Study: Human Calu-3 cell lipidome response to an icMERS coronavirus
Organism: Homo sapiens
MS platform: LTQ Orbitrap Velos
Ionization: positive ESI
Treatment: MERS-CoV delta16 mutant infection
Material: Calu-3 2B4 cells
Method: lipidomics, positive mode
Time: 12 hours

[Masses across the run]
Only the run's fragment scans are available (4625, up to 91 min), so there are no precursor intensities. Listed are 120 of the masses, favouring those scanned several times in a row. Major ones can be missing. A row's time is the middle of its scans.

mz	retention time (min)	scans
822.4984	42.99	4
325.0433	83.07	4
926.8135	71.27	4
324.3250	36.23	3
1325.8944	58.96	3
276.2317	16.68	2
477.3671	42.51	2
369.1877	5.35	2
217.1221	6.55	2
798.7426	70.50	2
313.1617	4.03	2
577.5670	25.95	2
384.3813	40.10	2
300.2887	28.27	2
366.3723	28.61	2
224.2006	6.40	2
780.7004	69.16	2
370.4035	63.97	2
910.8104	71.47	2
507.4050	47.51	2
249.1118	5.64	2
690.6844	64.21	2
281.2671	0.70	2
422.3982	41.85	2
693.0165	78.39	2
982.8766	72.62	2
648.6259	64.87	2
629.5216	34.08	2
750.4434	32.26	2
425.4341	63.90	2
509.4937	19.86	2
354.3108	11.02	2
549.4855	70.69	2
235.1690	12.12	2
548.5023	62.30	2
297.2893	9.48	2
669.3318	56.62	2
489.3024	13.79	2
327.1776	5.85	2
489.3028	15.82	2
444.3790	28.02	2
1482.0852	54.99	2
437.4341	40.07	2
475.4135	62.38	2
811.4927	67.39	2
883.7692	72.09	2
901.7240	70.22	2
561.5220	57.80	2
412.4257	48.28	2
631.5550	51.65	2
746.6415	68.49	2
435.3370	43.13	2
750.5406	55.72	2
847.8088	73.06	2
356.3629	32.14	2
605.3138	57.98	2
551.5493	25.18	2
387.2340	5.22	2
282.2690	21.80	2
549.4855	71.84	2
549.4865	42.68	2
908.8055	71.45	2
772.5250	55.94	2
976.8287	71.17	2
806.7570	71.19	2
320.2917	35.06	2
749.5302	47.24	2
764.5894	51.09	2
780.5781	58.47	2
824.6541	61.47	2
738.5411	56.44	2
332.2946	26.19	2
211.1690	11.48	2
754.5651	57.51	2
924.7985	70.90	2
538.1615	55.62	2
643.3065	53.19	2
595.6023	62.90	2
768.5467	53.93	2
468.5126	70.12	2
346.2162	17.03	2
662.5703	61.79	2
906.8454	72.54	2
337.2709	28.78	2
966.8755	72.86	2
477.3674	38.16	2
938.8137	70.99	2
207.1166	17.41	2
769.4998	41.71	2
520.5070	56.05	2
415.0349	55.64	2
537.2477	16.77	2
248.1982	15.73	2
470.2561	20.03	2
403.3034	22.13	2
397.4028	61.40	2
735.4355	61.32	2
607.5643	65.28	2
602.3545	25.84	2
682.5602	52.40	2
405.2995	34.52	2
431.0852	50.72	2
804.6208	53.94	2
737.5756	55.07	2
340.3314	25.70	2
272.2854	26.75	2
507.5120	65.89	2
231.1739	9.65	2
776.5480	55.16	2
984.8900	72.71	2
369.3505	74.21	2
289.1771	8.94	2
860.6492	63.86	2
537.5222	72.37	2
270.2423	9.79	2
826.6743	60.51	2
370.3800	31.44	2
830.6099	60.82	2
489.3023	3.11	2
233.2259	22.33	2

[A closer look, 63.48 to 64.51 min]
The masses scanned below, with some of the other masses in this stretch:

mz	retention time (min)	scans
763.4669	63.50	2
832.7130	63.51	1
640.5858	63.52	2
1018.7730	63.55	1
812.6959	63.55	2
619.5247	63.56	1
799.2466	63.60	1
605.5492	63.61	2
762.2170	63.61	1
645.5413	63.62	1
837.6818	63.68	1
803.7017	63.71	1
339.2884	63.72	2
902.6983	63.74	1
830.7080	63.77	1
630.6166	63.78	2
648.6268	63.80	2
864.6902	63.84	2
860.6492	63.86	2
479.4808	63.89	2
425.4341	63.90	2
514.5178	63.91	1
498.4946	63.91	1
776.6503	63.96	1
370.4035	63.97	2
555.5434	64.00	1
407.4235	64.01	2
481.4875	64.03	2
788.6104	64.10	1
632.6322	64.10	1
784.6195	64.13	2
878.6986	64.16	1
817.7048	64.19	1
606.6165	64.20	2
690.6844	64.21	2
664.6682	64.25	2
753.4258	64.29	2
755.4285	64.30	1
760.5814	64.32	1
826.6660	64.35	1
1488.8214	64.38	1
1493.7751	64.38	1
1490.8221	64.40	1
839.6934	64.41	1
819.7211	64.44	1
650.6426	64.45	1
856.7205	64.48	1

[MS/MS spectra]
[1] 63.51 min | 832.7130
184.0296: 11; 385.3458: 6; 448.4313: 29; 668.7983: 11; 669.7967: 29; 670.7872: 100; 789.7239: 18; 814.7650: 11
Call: Tentative composition C48H96NO9+. What was isolated is the M+2 isotope of that ion.

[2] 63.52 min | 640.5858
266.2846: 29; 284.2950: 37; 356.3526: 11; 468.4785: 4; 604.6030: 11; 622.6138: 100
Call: Ion formula C39H78NO5+; adduct and structure open. Much of the strong signal is not assigned to this ion.

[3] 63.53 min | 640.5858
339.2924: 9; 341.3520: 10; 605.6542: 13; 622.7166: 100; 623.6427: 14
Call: Reads as inorganic or metal-containing ion. Estimated probability 0.80.

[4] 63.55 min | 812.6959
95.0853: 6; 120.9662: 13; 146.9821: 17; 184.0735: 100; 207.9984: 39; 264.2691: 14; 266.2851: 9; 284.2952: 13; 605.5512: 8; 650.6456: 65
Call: Mass differences fit C6H10O5 to 650.6456. By mass alone: 95.0853 C7H11+.

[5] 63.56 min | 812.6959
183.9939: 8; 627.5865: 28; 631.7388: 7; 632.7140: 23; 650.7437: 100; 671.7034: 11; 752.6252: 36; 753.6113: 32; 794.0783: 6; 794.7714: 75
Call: Tentative composition C48H94NO8+. Much of the strong signal is not assigned to this ion.

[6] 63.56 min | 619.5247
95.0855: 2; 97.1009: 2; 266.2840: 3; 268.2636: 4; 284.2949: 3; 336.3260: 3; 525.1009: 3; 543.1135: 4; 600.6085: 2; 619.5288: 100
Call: Tentative composition C37H72NaO5+.

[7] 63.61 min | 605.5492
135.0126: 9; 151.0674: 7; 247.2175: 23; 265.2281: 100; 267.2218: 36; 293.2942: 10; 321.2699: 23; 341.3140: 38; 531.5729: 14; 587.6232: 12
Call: Ion formula C39H73O4+; adduct and structure open. This scan alone may not settle the call.

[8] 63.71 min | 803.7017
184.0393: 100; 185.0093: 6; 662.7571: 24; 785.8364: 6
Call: Ion formula C46H96N2O6P+; adduct and structure open. This scan alone may not settle the call.

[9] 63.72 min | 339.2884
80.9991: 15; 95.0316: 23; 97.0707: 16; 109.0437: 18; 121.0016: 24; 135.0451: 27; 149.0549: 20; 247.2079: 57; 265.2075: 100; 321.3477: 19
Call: Tentative composition C21H39O3+. This scan alone may not settle the call. Much of the strong signal is not assigned to this ion.

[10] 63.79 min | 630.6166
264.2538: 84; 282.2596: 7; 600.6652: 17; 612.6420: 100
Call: Tentative composition C42H80NO2+. This scan alone may not settle the call. Much of the strong signal is not assigned to this ion.

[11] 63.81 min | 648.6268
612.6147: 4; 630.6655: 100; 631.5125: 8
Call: Tentative composition C42H82NO3+. Much of the strong signal is not assigned to this ion.

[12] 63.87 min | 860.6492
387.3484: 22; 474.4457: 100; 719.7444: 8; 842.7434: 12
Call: Ion formula C51H91NO7P+; adduct and structure open. This scan alone may not settle the call. Estimated probability 0.91.
Peak assignments:
- 387.3484 C23H47O4+

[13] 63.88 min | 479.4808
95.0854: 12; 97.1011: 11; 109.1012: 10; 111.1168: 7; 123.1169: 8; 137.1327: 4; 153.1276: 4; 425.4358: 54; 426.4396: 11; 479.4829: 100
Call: Tentative composition C32H63O2+. Estimated probability 0.58.
Peak assignments:
- 479.4829 C32H63O2+ precursor
- 425.4358 C28H57O2+ (C4H6 lost)
- 153.1276 C10H17O+
- 137.1327 C10H17+
- 123.1169 C9H15+
- 111.1168 C8H15+
- 109.1012 C8H13+
- 97.1011 C7H13+
- 95.0854 C7H11+

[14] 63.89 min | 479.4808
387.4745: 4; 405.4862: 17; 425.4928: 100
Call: Tentative composition C32H63O2+. This scan alone may not settle the call. Much of the strong signal is not assigned to this ion.

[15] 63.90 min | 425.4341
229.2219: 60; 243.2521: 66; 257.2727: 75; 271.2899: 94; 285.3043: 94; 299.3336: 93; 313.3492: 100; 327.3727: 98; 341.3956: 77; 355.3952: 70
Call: Likely formula C28H56O2 ([M+H]+, ion C28H57O2+). Much of the strong signal is not assigned to this ion.

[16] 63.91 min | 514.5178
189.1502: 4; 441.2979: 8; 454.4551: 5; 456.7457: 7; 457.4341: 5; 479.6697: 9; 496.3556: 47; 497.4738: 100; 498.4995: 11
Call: Tentative composition C32H68NO3+. This scan alone may not settle the call. Much of the strong signal is not assigned to this ion.

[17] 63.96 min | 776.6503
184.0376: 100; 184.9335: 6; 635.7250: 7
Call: A weak lead: PC O-36:0, C44H90NO7P, [M+H]+. Estimated probability 0.51.
Peak assignments:
- 184.0376 C4H11NO5P+

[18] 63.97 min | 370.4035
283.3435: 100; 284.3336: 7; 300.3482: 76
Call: Ion formula C24H52NO+; adduct and structure open. This scan alone may not settle the call. Much of the strong signal is not assigned to this ion.

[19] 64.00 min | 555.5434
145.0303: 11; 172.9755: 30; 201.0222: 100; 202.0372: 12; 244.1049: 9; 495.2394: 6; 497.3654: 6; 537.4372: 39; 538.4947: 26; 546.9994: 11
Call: Tentative composition C34H71N2O3+. This scan alone may not settle the call.

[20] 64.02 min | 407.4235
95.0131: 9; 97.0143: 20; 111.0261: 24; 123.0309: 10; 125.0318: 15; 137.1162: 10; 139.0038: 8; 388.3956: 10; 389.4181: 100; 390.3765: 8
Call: Ion formula C28H55O+; adduct and structure open. This scan alone may not settle the call.

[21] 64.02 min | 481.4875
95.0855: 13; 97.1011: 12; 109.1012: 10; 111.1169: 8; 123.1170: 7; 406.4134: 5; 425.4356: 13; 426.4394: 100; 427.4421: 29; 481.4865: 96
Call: By mass alone: 123.1170 C9H15+, 111.1169 C8H15+, 109.1012 C8H13+, 97.1011 C7H13+, 95.0855 C7H11+.

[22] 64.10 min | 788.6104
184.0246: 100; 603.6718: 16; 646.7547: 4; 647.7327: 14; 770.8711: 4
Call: Tentative composition C44H87NO8P+. This scan alone may not settle the call. Estimated probability 0.54.
Peak assignments:
- 184.0246 C7H6NO5+

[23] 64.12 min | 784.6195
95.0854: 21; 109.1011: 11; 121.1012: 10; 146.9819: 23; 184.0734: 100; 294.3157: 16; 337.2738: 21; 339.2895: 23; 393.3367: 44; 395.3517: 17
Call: Ion formula C45H87NO7P+; adduct and structure open. Estimated probability 0.97. Likely class: Glycerophospholipids.
Peak assignments:
- 395.3517 C25H47O3+
- 393.3367 C25H45O3+
- 339.2895 C21H39O3+
- 337.2738 C21H37O3+
- 294.3157 C20H40N+
- 184.0734 C5H15NO4P+
- 121.1012 C9H13+
- 109.1011 C8H13+
- 95.0854 C7H11+

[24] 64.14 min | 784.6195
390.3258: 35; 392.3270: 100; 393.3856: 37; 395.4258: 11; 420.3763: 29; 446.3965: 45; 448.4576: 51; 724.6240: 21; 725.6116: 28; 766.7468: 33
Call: Tentative composition C45H87NO7P+.

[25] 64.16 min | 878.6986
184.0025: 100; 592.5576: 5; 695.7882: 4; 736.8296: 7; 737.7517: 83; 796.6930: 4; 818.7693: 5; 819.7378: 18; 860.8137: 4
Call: Tentative composition C52H97NO7P+. Another ion of the same compound would help confirm this.

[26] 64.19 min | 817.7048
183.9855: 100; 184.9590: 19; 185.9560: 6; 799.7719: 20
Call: Tentative composition C47H96N2O6P+. What was isolated is the M+2 isotope of that ion.

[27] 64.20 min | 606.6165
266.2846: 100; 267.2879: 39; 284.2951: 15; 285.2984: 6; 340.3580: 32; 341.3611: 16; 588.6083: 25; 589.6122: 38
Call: Likely formula C40H79NO2 ([M+H]+, ion C40H80NO2+). Estimated probability 0.89.
Peak assignments:
- 588.6083 C40H78NO+ (H2O lost)
- 340.3580 C22H46NO+
- 284.2951 C18H38NO+
- 266.2846 C18H36N+

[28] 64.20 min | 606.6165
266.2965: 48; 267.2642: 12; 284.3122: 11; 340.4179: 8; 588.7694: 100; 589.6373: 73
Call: Ion formula C40H80NO2+; adduct and structure open. This scan alone may not settle the call. Much of the strong signal is not assigned to this ion.

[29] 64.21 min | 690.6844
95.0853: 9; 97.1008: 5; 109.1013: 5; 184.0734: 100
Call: By mass alone: 109.1013 C8H13+, 97.1008 C7H13+, 95.0853 C7H11+.

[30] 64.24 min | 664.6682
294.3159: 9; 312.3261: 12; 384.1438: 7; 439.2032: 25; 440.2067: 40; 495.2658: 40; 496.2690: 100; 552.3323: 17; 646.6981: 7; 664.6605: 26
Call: Reads as inorganic or metal-containing ion. This scan alone may not settle the call. Estimated probability 0.78.

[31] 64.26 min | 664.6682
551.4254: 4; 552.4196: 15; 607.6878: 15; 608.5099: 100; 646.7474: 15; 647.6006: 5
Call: Reads as inorganic or metal-containing ion. Estimated probability 0.80.

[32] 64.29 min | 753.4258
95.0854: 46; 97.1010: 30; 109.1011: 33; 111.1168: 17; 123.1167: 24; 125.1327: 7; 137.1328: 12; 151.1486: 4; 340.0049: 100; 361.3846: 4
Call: By mass alone: 137.1328 C10H17+, 125.1327 C9H17+, 123.1167 C9H15+, 111.1168 C8H15+, 109.1011 C8H13+, 97.1010 C7H13+, 95.0854 C7H11+.

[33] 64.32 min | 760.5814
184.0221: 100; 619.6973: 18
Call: Tentative composition C42H83NO8P+.

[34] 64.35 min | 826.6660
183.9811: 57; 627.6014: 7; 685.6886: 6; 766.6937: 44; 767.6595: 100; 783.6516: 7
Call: Tentative composition C48H93NO7P+. Another ion of the same compound would help confirm this.

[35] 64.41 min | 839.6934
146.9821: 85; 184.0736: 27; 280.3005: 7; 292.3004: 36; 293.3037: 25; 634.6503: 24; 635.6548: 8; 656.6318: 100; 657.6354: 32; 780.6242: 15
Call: Likely formula C47H97N2O6P ([M+Na]+, ion C47H97N2NaO6P+). Estimated probability 0.72. Likely class: Sphingolipids.
Peak assignments:
- 780.6242 C44H88NNaO6P+ (C3H9N lost)
- 656.6318 C42H83NNaO2+
- 634.6503 C42H84NO2+
- 292.3004 C20H38N+
- 280.3005 C19H38N+
- 146.9821 C2H5NaO4P+

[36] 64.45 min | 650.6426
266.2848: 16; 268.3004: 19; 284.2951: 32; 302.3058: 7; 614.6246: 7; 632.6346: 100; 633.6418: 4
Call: A weak lead: Cer 42:1;O2, C42H83NO3, [M+H]+. Estimated probability 0.67.
Peak assignments:
- 632.6346 C42H82NO2+ (H2O lost)
- 614.6246 C42H80NO+ (2 H2O lost)
- 302.3058 C18H40NO2+
- 284.2951 C18H38NO+
- 268.3004 C18H38N+
- 266.2848 C18H36N+

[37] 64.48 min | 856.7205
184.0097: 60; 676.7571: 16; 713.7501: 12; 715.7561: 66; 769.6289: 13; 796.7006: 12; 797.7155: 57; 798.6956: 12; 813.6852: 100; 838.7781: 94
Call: A weak lead: HexCer 44:1;O3, C50H97NO9, [M+H]+. This scan alone may not settle the call. Estimated probability 0.66.
Peak assignments:
- 813.6852 C48H93O9+ (C2H5N lost)
- 796.7006 C48H94NO7+ (C2H4O2 lost)
- 184.0097 C3H6NO8+

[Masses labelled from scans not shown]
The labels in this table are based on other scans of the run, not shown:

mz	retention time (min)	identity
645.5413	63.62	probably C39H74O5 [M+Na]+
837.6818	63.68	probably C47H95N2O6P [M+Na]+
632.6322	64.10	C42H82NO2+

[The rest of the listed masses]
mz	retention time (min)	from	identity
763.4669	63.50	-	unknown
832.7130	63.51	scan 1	perhaps an isotope peak of C48H96NO9+
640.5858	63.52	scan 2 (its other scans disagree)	probably C39H78NO5+ (the spectrum may be mixed)
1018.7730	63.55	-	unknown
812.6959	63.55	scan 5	tentatively C48H94NO8+ (the spectrum may be mixed)
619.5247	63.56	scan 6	tentatively C37H72NaO5+
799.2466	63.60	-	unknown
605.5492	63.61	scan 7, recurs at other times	probably C39H73O4+ (perhaps background, or a peak's tail)
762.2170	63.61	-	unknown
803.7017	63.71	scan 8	probably C46H96N2O6P+
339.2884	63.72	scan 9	tentatively C21H39O3+ (the spectrum may be mixed)
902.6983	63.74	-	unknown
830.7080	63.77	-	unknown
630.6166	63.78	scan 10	tentatively C42H80NO2+ (the spectrum may be mixed)
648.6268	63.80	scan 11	tentatively C42H82NO3+ (the spectrum may be mixed)
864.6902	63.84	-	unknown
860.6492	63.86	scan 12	probably C51H91NO7P+
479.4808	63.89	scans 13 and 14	tentatively C32H63O2+
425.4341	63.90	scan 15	probably C28H56O2 [M+H]+ (the spectrum may be mixed)
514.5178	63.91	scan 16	tentatively C32H68NO3+ (the spectrum may be mixed)
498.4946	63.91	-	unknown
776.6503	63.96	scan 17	tentatively PC O-36:0, C44H90NO7P [M+H]+
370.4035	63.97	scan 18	probably C24H52NO+ (the spectrum may be mixed)
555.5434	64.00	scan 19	tentatively C34H71N2O3+
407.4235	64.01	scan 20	probably C28H55O+
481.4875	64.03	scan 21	unknown
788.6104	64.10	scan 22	tentatively C44H87NO8P+
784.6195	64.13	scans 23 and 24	C45H87NO7P+
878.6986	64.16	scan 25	tentatively C52H97NO7P+
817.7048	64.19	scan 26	perhaps an isotope peak of C47H96N2O6P+
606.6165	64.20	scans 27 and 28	probably C40H79NO2 [M+H]+
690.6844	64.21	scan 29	unknown
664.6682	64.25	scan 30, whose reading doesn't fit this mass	unknown
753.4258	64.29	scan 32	unknown
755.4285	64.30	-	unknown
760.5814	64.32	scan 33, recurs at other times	tentatively C42H83NO8P+ (perhaps background, or a peak's tail)
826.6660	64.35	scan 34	tentatively C48H93NO7P+
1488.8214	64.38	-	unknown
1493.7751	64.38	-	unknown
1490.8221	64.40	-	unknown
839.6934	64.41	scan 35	probably C47H97N2O6P [M+Na]+
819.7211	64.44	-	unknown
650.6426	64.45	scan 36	tentatively Cer 42:1;O2, C42H83NO3 [M+H]+
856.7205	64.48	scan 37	tentatively HexCer 44:1;O3, C50H97NO9 [M+H]+